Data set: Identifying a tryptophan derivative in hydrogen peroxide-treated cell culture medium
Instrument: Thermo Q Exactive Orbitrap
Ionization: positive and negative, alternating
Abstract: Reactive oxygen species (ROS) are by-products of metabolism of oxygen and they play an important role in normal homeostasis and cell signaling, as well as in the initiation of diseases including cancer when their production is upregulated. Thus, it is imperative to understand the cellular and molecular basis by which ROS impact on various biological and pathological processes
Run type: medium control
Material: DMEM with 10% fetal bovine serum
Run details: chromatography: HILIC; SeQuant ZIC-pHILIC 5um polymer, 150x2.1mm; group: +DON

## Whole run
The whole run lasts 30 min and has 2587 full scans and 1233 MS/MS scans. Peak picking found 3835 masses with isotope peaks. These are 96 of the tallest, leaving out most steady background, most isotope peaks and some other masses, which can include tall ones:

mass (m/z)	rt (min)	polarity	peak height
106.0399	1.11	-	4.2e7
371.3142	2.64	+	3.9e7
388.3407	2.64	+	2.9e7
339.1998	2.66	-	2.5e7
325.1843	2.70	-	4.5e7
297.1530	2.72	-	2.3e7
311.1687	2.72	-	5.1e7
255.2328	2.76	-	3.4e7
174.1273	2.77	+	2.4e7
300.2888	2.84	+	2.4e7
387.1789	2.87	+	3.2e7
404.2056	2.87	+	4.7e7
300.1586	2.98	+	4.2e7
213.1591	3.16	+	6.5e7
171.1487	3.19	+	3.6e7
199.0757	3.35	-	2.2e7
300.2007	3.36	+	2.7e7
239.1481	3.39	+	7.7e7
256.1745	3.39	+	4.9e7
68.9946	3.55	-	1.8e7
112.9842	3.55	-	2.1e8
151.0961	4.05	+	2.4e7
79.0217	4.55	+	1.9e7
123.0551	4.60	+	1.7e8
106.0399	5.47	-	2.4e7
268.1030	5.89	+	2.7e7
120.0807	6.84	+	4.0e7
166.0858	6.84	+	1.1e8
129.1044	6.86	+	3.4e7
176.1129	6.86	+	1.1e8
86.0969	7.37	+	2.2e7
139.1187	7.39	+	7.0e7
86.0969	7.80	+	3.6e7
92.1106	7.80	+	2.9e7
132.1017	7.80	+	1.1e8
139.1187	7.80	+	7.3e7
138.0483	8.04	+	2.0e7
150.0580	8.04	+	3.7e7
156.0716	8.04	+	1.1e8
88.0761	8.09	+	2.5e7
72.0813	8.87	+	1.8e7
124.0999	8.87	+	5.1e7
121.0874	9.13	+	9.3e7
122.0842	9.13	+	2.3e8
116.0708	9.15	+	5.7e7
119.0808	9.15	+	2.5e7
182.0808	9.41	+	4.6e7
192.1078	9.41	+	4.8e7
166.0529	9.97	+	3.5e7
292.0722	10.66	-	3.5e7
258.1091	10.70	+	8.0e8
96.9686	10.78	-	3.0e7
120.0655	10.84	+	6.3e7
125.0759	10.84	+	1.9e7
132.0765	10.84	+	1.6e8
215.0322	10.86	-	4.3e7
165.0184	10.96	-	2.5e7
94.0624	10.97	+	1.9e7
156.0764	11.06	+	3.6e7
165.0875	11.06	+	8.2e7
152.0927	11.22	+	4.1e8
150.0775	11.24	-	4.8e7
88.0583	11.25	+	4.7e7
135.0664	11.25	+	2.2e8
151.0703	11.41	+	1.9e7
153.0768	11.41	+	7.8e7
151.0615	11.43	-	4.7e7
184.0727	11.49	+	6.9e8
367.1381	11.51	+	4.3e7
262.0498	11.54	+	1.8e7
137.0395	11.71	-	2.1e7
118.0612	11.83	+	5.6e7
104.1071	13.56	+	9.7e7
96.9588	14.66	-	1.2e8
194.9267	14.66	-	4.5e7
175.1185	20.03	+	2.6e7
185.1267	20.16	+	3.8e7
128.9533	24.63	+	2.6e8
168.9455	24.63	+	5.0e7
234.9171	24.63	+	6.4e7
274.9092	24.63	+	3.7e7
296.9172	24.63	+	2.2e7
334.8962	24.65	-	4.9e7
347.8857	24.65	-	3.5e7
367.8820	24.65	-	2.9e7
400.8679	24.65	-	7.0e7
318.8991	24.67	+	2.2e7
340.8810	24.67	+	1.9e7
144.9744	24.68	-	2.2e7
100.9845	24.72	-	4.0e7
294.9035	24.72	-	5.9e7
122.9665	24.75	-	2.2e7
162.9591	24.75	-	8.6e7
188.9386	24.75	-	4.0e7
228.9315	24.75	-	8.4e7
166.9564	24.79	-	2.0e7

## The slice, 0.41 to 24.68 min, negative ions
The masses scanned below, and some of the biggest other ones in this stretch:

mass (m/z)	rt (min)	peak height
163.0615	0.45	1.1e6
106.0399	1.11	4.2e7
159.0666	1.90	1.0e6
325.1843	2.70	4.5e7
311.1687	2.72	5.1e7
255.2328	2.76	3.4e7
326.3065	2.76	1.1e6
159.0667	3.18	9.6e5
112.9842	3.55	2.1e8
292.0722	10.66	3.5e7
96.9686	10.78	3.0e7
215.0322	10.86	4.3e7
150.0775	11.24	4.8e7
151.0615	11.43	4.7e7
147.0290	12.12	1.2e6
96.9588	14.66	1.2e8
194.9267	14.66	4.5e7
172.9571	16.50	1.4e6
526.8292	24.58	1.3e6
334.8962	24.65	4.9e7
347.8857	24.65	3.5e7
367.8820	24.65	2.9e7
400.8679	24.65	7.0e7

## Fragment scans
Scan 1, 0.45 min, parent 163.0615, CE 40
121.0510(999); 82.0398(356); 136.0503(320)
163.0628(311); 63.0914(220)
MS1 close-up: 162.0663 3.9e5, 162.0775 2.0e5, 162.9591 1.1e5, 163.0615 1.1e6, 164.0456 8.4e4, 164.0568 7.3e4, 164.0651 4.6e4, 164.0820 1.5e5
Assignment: Ion formula C7H7N4O-; adduct and structure open. This scan alone may not settle the call.

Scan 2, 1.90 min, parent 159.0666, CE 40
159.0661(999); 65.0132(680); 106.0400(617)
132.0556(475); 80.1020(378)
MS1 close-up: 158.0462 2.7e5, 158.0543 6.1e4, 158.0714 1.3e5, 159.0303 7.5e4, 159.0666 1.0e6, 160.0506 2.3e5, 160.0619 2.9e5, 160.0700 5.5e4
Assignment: Best ion formula, uncertain: C7H11O4-. Much of the strong signal is not assigned to this ion.

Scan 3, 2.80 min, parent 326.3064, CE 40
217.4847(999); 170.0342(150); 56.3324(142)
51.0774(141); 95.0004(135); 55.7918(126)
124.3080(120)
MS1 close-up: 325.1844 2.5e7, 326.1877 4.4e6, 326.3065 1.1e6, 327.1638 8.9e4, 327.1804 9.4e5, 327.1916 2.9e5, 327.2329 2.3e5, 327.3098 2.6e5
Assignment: Best ion formula, uncertain: C20H40NO2-. Much of the strong signal is not assigned to this ion. The spectrum may be mixed.

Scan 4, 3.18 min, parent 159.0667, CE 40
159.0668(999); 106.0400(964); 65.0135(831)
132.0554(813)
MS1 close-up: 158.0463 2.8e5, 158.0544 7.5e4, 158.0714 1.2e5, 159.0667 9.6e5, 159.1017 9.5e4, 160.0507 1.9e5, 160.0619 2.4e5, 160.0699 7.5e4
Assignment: Best ion formula, uncertain: C7H11O4-. Much of the strong signal is not assigned to this ion.

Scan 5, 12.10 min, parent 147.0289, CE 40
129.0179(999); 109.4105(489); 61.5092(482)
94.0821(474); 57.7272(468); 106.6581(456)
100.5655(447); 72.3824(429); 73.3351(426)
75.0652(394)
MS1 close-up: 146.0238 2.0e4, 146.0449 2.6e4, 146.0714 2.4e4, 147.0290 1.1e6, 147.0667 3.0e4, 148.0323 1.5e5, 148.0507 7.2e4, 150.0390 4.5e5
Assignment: Best ion formula, uncertain: C5H7O5-. This scan alone may not settle the call. Much of the strong signal is not assigned to this ion.

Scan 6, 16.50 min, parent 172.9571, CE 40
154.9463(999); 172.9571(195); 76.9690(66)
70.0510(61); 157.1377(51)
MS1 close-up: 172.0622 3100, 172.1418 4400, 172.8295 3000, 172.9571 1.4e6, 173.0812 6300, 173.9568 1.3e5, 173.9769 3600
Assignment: Reads as inorganic or metal-containing ion. Confidence 0.65.

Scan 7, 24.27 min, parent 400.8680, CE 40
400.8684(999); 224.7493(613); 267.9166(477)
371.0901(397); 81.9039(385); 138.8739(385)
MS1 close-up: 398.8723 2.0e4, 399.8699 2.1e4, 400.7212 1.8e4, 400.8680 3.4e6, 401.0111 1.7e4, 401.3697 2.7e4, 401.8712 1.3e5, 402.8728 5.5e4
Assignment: Reads as inorganic or metal-containing ion. Confidence 0.65.

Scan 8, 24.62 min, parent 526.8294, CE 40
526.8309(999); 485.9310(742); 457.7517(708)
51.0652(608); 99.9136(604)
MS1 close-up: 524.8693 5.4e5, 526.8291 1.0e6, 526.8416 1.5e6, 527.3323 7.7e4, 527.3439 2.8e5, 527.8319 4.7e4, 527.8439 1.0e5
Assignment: Reads as inorganic or metal-containing ion. Confidence 0.65. The spectrum may be mixed.

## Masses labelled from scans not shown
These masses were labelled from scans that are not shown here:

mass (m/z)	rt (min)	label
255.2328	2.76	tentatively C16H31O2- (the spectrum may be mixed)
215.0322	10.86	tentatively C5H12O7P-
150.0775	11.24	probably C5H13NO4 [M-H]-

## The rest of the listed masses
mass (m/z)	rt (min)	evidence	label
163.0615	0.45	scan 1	probably C7H7N4O-
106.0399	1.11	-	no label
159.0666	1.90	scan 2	tentatively C7H11O4- (the spectrum may be mixed)
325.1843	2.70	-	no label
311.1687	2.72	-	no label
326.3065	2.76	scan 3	tentatively C20H40NO2- (the spectrum may be mixed)
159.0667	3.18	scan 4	tentatively C7H11O4- (the spectrum may be mixed)
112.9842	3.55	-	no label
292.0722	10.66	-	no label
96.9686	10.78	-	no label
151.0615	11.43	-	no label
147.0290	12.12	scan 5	tentatively C5H7O5- (the spectrum may be mixed)
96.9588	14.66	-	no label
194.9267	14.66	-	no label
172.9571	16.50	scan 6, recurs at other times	probably an inorganic or metal-containing ion (perhaps background, or a peak's tail)
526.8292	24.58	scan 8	probably an inorganic or metal-containing ion
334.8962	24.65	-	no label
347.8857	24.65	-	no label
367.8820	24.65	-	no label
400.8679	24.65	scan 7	probably an inorganic or metal-containing ion